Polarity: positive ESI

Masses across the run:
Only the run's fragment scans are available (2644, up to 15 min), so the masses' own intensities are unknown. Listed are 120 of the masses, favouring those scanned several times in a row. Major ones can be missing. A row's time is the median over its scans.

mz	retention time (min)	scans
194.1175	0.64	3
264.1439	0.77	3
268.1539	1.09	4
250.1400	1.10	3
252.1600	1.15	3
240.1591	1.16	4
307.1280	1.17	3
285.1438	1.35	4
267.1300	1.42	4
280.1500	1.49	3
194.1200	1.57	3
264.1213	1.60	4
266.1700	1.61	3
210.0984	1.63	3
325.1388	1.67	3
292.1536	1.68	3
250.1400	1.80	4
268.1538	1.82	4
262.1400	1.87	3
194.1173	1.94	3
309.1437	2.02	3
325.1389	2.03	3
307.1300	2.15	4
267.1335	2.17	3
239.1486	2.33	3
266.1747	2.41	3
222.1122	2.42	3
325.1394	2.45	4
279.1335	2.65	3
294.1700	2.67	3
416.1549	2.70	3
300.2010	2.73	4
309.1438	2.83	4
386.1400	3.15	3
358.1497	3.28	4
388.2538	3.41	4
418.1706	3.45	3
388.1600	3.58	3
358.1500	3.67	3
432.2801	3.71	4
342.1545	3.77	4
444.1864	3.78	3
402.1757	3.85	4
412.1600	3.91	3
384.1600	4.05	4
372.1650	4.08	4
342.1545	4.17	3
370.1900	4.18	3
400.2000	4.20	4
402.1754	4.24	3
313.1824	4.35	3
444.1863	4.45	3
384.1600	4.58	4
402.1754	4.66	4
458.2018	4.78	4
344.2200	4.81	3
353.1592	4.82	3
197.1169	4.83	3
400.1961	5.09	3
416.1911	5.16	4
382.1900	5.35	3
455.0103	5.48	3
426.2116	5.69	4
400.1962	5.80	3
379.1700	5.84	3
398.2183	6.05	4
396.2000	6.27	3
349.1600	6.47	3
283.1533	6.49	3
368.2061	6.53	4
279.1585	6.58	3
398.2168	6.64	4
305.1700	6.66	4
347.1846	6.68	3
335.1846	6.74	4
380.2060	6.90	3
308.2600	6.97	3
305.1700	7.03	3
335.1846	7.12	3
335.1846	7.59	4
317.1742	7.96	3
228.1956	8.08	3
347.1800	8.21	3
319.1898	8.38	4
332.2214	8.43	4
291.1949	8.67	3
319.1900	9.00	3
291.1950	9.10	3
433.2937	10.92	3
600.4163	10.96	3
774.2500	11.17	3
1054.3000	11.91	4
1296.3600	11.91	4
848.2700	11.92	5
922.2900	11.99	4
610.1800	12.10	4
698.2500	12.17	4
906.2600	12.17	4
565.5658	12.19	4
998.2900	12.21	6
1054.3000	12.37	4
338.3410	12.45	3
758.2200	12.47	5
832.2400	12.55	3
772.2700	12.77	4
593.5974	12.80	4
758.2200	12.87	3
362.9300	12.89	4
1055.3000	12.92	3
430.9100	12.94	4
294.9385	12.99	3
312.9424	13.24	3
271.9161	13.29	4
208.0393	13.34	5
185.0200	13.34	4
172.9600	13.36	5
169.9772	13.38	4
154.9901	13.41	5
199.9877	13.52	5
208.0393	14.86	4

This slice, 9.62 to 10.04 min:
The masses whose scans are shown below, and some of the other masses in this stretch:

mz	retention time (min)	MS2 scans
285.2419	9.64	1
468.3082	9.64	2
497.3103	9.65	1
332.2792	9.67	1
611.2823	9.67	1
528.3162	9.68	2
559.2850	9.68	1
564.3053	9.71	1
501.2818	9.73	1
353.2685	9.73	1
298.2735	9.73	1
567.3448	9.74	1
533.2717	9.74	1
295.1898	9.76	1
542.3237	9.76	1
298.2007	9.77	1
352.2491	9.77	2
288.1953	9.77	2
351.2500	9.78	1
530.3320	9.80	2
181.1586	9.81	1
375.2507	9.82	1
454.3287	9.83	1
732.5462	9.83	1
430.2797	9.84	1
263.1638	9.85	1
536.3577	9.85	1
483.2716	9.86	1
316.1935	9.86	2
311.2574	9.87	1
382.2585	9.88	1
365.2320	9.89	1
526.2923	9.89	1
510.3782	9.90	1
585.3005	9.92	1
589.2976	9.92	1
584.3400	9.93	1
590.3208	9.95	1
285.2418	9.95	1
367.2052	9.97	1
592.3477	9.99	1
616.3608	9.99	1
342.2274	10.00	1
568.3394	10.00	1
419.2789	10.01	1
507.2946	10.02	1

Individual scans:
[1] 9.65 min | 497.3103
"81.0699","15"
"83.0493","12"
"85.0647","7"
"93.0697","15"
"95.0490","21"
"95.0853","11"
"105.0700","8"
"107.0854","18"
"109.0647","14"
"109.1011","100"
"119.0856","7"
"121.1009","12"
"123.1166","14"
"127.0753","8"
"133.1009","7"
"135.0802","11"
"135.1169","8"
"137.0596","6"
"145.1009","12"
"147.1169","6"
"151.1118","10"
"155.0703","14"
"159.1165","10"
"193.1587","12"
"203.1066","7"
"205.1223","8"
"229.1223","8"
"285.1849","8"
Ion C27H45O8+, likely [M+H]+ of C27H44O8; structure open.
Peaks: 229.1223: C15H17O2+; 205.1223: C13H17O2+; 203.1066: C13H15O2+; 193.1587: C13H21O+; 159.1165: C12H15+; 155.0703: C8H11O3+; 151.1118: C10H15O+; 147.1169: C11H15+; 137.0596: C8H9O2+; 135.1169: C10H15+; 135.0802: C9H11O+; 127.0753: C7H11O2+; 123.1166: C9H15+; 119.0856: C9H11+; 109.1011: C8H13+; 109.0647: C7H9O+; 107.0854: C8H11+; 105.0700: C8H9+; 95.0853: C7H11+; 95.0490: C6H7O+; 93.0697: C7H9+; 85.0647: C5H9O+; 83.0493: C5H7O+; 81.0699: C6H9+

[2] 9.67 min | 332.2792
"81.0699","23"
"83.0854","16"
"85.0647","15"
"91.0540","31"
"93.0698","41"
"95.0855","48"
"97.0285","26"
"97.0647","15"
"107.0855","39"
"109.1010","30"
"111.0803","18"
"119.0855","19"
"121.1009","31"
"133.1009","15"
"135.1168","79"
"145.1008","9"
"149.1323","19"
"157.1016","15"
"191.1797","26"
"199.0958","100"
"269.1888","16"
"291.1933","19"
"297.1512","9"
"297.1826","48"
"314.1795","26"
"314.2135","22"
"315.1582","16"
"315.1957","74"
Ion C18H38NO4+, likely [M+NH4]+ of C18H34O4; structure open.
Peaks: 157.1016: C12H13+; 149.1323: C11H17+; 135.1168: C10H15+; 119.0855: C9H11+; 111.0803: C7H11O+; 109.1010: C8H13+; 107.0855: C8H11+; 97.0647: C6H9O+; 97.0285: C5H5O2+; 95.0855: C7H11+; 93.0698: C7H9+; 91.0540: C7H7+; 85.0647: C5H9O+; 83.0854: C6H11+; 81.0699: C6H9+

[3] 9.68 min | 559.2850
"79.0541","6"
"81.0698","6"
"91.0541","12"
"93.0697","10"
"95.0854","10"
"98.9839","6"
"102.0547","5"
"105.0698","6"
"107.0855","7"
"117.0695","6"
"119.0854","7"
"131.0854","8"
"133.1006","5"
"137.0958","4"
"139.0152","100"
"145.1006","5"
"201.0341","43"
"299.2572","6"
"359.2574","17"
Best ion formula, uncertain: C28H48O7PS+.
Peaks: 359.2574: C23H35O3+; 299.2572: C18H35O3+; 139.0152: C3H8O4P+; 137.0958: C9H13O+; 131.0854: C10H11+; 119.0854: C9H11+; 117.0695: C9H9+; 107.0855: C8H11+; 105.0698: C8H9+; 98.9839: H4O4P+; 95.0854: C7H11+; 93.0697: C7H9+; 91.0541: C7H7+; 81.0698: C6H9+; 79.0541: C6H7+

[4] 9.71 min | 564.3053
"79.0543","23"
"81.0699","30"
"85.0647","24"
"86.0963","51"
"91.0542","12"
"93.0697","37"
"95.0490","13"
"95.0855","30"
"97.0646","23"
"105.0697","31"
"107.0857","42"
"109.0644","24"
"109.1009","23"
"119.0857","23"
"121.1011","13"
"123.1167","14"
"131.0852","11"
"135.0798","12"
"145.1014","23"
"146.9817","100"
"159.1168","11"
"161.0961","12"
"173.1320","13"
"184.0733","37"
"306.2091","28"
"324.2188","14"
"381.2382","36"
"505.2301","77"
Best ion formula, uncertain: C28H48NNaO7P+.
Peaks: 505.2301: C25H39NaO7P+ loss of C3H9N; 173.1320: C13H17+; 161.0961: C11H13O+; 159.1168: C12H15+; 146.9817: C2H5NaO4P+; 135.0798: C9H11O+; 131.0852: C10H11+; 123.1167: C9H15+; 119.0857: C9H11+; 109.1009: C8H13+; 109.0644: C7H9O+; 107.0857: C8H11+; 105.0697: C8H9+; 97.0646: C6H9O+; 95.0855: C7H11+; 95.0490: C6H7O+; 93.0697: C7H9+; 91.0542: C7H7+; 86.0963: C5H12N+; 85.0647: C5H9O+; 81.0699: C6H9+; 79.0543: C6H7+

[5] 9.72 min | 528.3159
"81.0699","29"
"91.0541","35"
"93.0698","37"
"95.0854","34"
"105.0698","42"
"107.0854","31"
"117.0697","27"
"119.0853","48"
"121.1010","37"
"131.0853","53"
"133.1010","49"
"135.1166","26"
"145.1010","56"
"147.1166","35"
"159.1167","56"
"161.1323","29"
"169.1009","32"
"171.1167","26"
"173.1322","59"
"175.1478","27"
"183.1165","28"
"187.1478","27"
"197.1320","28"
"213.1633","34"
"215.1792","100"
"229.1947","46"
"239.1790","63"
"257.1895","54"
Best ion formula, uncertain: C27H46NO9+.
Peaks: 257.1895: C18H25O+; 239.1790: C18H23+; 229.1947: C17H25+; 215.1792: C16H23+; 213.1633: C16H21+; 197.1320: C15H17+; 187.1478: C14H19+; 183.1165: C14H15+; 175.1478: C13H19+; 173.1322: C13H17+; 171.1167: C13H15+; 169.1009: C13H13+; 161.1323: C12H17+; 159.1167: C12H15+; 147.1166: C11H15+; 135.1166: C10H15+; 131.0853: C10H11+; 119.0853: C9H11+; 117.0697: C9H9+; 107.0854: C8H11+; 105.0698: C8H9+; 95.0854: C7H11+; 93.0698: C7H9+; 91.0541: C7H7+; 81.0699: C6H9+

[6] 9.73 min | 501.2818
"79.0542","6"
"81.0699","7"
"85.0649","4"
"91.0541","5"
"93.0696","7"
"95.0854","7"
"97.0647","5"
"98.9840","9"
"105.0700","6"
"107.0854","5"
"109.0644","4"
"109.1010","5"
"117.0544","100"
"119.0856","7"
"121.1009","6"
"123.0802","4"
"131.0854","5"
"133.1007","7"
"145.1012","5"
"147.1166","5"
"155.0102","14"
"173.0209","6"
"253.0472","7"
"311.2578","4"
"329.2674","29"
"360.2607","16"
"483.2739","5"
Tentatively the lipid LPG 16:0;O (C22H45O10P, [M+H]+).
Peaks: 329.2674: C19H37O4+; 311.2578: C19H35O3+; 253.0472: C8H14O7P+; 173.0209: C3H10O6P+; 155.0102: C3H8O5P+; 147.1166: C11H15+; 131.0854: C10H11+; 123.0802: C8H11O+; 119.0856: C9H11+; 117.0544: C5H9O3+; 109.1010: C8H13+; 109.0644: C7H9O+; 107.0854: C8H11+; 105.0700: C8H9+; 98.9840: H4O4P+; 97.0647: C6H9O+; 95.0854: C7H11+; 93.0696: C7H9+; 91.0541: C7H7+; 85.0649: C5H9O+; 81.0699: C6H9+; 79.0542: C6H7+

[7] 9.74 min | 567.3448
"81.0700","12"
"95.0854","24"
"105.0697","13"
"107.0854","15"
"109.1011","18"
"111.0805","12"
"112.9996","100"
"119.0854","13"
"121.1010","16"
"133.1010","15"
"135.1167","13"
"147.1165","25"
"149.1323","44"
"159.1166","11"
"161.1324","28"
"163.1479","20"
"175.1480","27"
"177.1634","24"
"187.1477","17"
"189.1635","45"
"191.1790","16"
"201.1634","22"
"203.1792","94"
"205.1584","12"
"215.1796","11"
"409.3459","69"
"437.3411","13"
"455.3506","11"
Low-mass fragments fit 163.1479 C12H19+, 161.1324 C12H17+, 159.1166 C12H15+, 149.1323 C11H17+, 147.1165 C11H15+, 135.1167 C10H15+, 119.0854 C9H11+, 111.0805 C7H11O+, 109.1011 C8H13+, 107.0854 C8H11+, 105.0697 C8H9+, 95.0854 C7H11+, 81.0700 C6H9+. Formula candidates: C31H52O7P+ 0.30. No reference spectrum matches.

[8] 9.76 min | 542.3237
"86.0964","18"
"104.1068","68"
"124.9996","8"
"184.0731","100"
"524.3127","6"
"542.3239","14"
Lipid: LPC 20:5 (C28H48NO7P, [M+H]+).
Peaks: 542.3239: C28H49NO7P+ (precursor); 524.3127: C28H47NO6P+ loss of H2O; 184.0731: C5H15NO4P+; 124.9996: C2H6O4P+; 104.1068: C5H14NO+; 86.0964: C5H12N+

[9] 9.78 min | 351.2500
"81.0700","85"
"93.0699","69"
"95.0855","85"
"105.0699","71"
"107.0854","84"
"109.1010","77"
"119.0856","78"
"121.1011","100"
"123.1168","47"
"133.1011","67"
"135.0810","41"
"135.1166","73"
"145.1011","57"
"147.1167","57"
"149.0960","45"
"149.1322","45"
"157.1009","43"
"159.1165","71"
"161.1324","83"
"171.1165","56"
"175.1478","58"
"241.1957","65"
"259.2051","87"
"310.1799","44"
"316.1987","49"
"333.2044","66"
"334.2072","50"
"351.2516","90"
Best ion formula, uncertain: C21H35O4+.
Peaks: 351.2516: C21H35O4+ (precursor); 259.2051: C18H27O+ loss of C3H8O3; 241.1957: C18H25+; 175.1478: C13H19+; 171.1165: C13H15+; 161.1324: C12H17+; 159.1165: C12H15+; 157.1009: C12H13+; 149.1322: C11H17+; 149.0960: C10H13O+; 147.1167: C11H15+; 135.1166: C10H15+; 135.0810: C9H11O+; 123.1168: C9H15+; 119.0856: C9H11+; 109.1010: C8H13+; 107.0854: C8H11+; 105.0699: C8H9+; 95.0855: C7H11+; 93.0699: C7H9+; 81.0700: C6H9+

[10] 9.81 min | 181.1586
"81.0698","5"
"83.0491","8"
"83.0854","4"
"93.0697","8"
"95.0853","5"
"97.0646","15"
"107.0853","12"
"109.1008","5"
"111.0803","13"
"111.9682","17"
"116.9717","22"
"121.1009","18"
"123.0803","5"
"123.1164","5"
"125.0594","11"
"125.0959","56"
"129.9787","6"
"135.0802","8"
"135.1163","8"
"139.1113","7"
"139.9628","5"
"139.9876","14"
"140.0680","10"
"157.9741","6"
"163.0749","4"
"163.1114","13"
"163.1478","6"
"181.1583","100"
Ion C12H21O+, likely [M+H]+ of C12H20O; structure open.
Peaks: 181.1583: C12H21O+ (precursor); 163.1478: C12H19+ loss of H2O; 139.1113: C9H15O+ loss of C3H6; 135.1163: C10H15+ loss of C2H6O; 125.0959: C8H13O+ loss of C4H8; 123.1164: C9H15+ loss of C3H6O; 123.0803: C8H11O+ loss of C4H10; 111.0803: C7H11O+ loss of C5H10; 109.1008: C8H13+ loss of C4H8O; 107.0853: C8H11+ loss of C4H10O; 97.0646: C6H9O+ loss of C6H12; 95.0853: C7H11+ loss of C5H10O; 93.0697: C7H9+ loss of C5H12O; 83.0854: C6H11+ loss of C6H10O; 83.0491: C5H7O+ loss of C7H14; 81.0698: C6H9+

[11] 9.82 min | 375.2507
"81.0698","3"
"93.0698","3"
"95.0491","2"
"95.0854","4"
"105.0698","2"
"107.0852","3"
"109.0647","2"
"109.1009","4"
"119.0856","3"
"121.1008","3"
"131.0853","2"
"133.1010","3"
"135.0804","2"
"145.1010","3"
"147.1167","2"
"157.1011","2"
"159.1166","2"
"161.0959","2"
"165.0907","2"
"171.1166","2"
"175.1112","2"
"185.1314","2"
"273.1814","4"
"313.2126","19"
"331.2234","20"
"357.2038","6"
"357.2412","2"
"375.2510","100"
Ion C21H36NaO4+, likely [M+Na]+ of C21H36O4; structure open. This ion alone may not settle the call.
Peaks: 375.2510: C21H36NaO4+ (precursor); 331.2234: C19H32NaO3+ loss of C2H4O; 313.2126: C19H30NaO2+ loss of C2H6O2; 273.1814: C16H26NaO2+; 185.1314: C14H17+; 175.1112: C12H15O+; 171.1166: C13H15+; 165.0907: C10H13O2+; 161.0959: C11H13O+; 159.1166: C12H15+; 157.1011: C12H13+; 147.1167: C11H15+; 135.0804: C9H11O+; 131.0853: C10H11+; 119.0856: C9H11+; 109.1009: C8H13+; 109.0647: C7H9O+; 107.0852: C8H11+; 105.0698: C8H9+; 95.0854: C7H11+; 95.0491: C6H7O+; 93.0698: C7H9+; 81.0698: C6H9+

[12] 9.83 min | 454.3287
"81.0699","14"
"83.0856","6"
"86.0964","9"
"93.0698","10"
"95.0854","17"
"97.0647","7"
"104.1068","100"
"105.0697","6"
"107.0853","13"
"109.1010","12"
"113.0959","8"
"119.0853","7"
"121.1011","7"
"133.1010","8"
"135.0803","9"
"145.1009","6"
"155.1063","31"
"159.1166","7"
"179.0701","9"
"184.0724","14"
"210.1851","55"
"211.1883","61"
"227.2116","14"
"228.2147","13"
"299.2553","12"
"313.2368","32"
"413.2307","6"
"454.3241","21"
Probably LPC O-14:0, C22H48NO6P, as [M+H]+.
Peaks: 454.3241: C22H49NO6P+ (precursor); 210.1851: C13H24NO+; 184.0724: C5H15NO4P+; 179.0701: C10H11O3+; 159.1166: C12H15+; 155.1063: C9H15O2+; 135.0803: C9H11O+; 119.0853: C9H11+; 113.0959: C7H13O+; 109.1010: C8H13+; 107.0853: C8H11+; 105.0697: C8H9+; 104.1068: C5H14NO+; 97.0647: C6H9O+; 95.0854: C7H11+; 93.0698: C7H9+; 86.0964: C5H12N+; 83.0856: C6H11+; 81.0699: C6H9+

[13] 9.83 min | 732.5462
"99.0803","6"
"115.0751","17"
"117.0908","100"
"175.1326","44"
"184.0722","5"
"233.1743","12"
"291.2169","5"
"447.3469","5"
Likely PPG (12), CC(O)COC(C)COC(C)COC(C)COC(C)COC(C)COC(C)COC(C)COC(C)COC(C)COC(C)COC(C)CO (C36H74O13, [M+NH4]+).
Peaks: 291.2169: C15H31O5+; 233.1743: C12H25O4+; 175.1326: C9H19O3+; 117.0908: C6H13O2+; 115.0751: C6H11O2+; 99.0803: C6H11O+
Structure candidates for C36H74O13 [M+NH4]+, most likely first: PPG (12), CC(O)COC(C)COC(C)COC(C)COC(C)COC(C)COC(C)COC(C)COC(C)COC(C)COC(C)COC(C)CO, p=0.89; not listed, p=0.11

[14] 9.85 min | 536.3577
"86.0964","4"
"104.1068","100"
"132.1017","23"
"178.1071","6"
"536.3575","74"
Composition C30H50NO7+; not identified further. A better scan would help confirm this.
Peaks: 536.3575: C30H50NO7+ (precursor); 178.1071: C7H16NO4+; 132.1017: C6H14NO2+; 104.1068: C5H14NO+; 86.0964: C5H12N+

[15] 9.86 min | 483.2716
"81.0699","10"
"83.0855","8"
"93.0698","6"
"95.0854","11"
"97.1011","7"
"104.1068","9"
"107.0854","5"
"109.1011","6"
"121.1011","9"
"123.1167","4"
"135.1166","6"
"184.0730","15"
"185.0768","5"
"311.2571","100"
Ion C22H44O9P+, likely [M+H]+ of C22H43O9P; structure open.
Peaks: 311.2571: C19H35O3+; 135.1166: C10H15+; 123.1167: C9H15+; 109.1011: C8H13+; 107.0854: C8H11+; 97.1011: C7H13+; 95.0854: C7H11+; 93.0698: C7H9+; 83.0855: C6H11+; 81.0699: C6H9+

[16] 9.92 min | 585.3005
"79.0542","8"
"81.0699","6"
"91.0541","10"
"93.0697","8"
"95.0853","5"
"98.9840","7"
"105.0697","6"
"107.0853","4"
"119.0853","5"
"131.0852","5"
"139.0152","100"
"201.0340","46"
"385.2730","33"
Low-mass fragments fit 131.0852 C10H11+, 119.0853 C9H11+, 105.0697 C8H9+, 95.0853 C7H11+, 93.0697 C7H9+, 91.0541 C7H7+, 81.0699 C6H9+, 79.0542 C6H7+. Formula candidates: C26H50O12P+ 0.25; C31H46NaO9+ 0.10. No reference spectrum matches.

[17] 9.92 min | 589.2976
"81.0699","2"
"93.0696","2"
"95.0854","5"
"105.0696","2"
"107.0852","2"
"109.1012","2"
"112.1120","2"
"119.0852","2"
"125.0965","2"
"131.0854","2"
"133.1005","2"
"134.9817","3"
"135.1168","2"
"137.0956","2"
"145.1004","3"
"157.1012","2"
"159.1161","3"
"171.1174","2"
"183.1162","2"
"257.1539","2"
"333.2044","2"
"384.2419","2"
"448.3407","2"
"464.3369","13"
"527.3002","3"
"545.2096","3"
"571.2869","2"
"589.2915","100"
Precursor loses H2O to 571.2869. Low-mass fragments fit 159.1161 C12H15+, 157.1012 C12H13+, 135.1168 C10H15+, 131.0854 C10H11+, 125.0965 C8H13O+, 119.0852 C9H11+, 112.1120 C7H14N+, 109.1012 C8H13+, 107.0852 C8H11+, 105.0696 C8H9+, 95.0854 C7H11+, 93.0696 C7H9+, 81.0699 C6H9+. No formula scored well. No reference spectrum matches.

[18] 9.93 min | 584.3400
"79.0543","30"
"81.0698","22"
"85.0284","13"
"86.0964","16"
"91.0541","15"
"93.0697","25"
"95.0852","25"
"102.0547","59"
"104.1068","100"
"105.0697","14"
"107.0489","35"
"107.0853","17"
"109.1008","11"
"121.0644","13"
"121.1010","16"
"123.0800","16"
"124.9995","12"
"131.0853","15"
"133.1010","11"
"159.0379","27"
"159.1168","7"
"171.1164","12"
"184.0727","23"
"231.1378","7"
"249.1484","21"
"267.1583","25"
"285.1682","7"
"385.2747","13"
Best ion formula, uncertain: C30H50NO10+. A better scan would help confirm this.
Peaks: 385.2747: C25H37O3+; 285.1682: C15H25O5+; 267.1583: C15H23O4+; 249.1484: C15H21O3+; 231.1378: C15H19O2+; 171.1164: C13H15+; 159.1168: C12H15+; 131.0853: C10H11+; 123.0800: C8H11O+; 121.0644: C8H9O+; 109.1008: C8H13+; 107.0853: C8H11+; 107.0489: C7H7O+; 105.0697: C8H9+; 95.0852: C7H11+; 93.0697: C7H9+; 91.0541: C7H7+; 85.0284: C4H5O2+; 81.0698: C6H9+; 79.0543: C6H7+

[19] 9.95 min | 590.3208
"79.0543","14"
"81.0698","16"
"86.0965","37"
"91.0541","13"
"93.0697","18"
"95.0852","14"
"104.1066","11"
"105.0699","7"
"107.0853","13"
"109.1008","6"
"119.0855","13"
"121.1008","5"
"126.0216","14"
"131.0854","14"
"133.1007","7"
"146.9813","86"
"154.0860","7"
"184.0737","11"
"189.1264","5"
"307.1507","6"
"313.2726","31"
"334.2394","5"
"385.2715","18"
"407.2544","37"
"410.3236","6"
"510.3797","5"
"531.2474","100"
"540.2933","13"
Tentatively the lipid LPC 22:6 (C30H50NO7P, [M+Na]+).
Peaks: 531.2474: C27H41NaO7P+ loss of C3H9N; 410.3236: C22H45NNaO4+; 313.2726: C19H37O3+; 189.1264: C13H17O+; 154.0860: C8H12NO2+; 146.9813: C2H5NaO4P+; 131.0854: C10H11+; 119.0855: C9H11+; 109.1008: C8H13+; 107.0853: C8H11+; 105.0699: C8H9+; 104.1066: C5H14NO+; 95.0852: C7H11+; 93.0697: C7H9+; 91.0541: C7H7+; 86.0965: C5H12N+; 81.0698: C6H9+; 79.0543: C6H7+

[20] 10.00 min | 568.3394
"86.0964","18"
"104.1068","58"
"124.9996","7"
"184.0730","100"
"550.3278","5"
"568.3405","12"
Appears at about the same time as scan 19, and together they fit one molecule, C30H50NO7P, as [M+Na]+ there and [M+H]+ here. Fragments are those of a lysophosphatidylcholine. Mass fits LPC 22:6, C30H50NO7P, as [M+H]+.
Peaks: 568.3405: C30H51NO7P+ (precursor); 550.3278: C30H49NO6P+ loss of H2O; 184.0730: C5H15NO4P+; 124.9996: C2H6O4P+; 104.1068: C5H14NO+; 86.0964: C5H12N+

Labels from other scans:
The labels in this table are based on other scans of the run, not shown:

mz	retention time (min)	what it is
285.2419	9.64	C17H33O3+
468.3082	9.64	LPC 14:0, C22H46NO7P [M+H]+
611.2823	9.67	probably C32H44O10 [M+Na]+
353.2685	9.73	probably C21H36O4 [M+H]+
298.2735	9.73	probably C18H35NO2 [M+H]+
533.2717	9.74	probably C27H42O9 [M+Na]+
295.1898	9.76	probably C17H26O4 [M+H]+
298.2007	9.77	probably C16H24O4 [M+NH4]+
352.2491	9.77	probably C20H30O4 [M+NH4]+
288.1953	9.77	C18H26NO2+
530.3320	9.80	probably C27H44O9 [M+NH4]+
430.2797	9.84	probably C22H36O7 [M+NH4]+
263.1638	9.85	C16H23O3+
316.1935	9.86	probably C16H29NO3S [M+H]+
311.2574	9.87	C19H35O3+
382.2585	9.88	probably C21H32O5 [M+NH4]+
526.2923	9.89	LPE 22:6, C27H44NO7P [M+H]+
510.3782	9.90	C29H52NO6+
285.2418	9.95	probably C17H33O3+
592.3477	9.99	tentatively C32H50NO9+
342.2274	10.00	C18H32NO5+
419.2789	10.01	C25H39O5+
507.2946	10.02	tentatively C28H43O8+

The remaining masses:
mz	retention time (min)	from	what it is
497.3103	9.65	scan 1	probably C27H44O8 [M+H]+
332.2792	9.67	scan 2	probably C18H34O4 [M+NH4]+
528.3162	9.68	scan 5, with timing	probably [M+NH4]+ of the molecule that gives 533.2717 (C27H42O9)
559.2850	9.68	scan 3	tentatively C28H48O7PS+
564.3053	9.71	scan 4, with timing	probably [M+Na]+ of the molecule that gives 542.3237 (LPC 20:5)
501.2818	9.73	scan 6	tentatively LPG 16:0;O, C22H45O10P [M+H]+
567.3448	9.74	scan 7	unknown
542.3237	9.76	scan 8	LPC 20:5, C28H48NO7P [M+H]+
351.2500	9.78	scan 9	tentatively C21H35O4+
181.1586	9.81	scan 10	probably C12H20O [M+H]+
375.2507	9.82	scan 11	probably C21H36O4 [M+Na]+
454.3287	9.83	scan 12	likely LPC O-14:0, C22H48NO6P [M+H]+
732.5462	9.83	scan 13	likely PPG (12), C36H74O13 [M+NH4]+, usually a lab contaminant
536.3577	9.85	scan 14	probably C30H50NO7+
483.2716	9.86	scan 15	probably C22H43O9P [M+H]+
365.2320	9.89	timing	probably [M+H]+ of the molecule that gives 382.2585 (C21H32O5)
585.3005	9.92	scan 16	unknown
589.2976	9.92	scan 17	unknown
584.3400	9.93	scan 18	tentatively C30H50NO10+
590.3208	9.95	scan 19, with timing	probably [M+Na]+ of the molecule that gives 568.3394 (LPC 22:6)
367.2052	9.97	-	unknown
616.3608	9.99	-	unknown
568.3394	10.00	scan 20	LPC 22:6, C30H50NO7P [M+H]+

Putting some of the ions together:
- At 9.74 min, 2 masses probably come from one molecule, C27H42O9: 533.2717 [M+Na]+ and 528.3162 [M+NH4]+.
- At 9.76 min, 2 masses probably come from one molecule, LPC 20:5 (C28H48NO7P): 542.3237 [M+H]+ and 564.3053 [M+Na]+.
- At 9.88 min, 2 masses probably come from one molecule, C21H32O5: 382.2585 [M+NH4]+ and 365.2320 [M+H]+.
- At 10.00 min, 2 masses probably come from one molecule, LPC 22:6 (C30H50NO7P): 568.3394 [M+H]+ and 590.3208 [M+Na]+.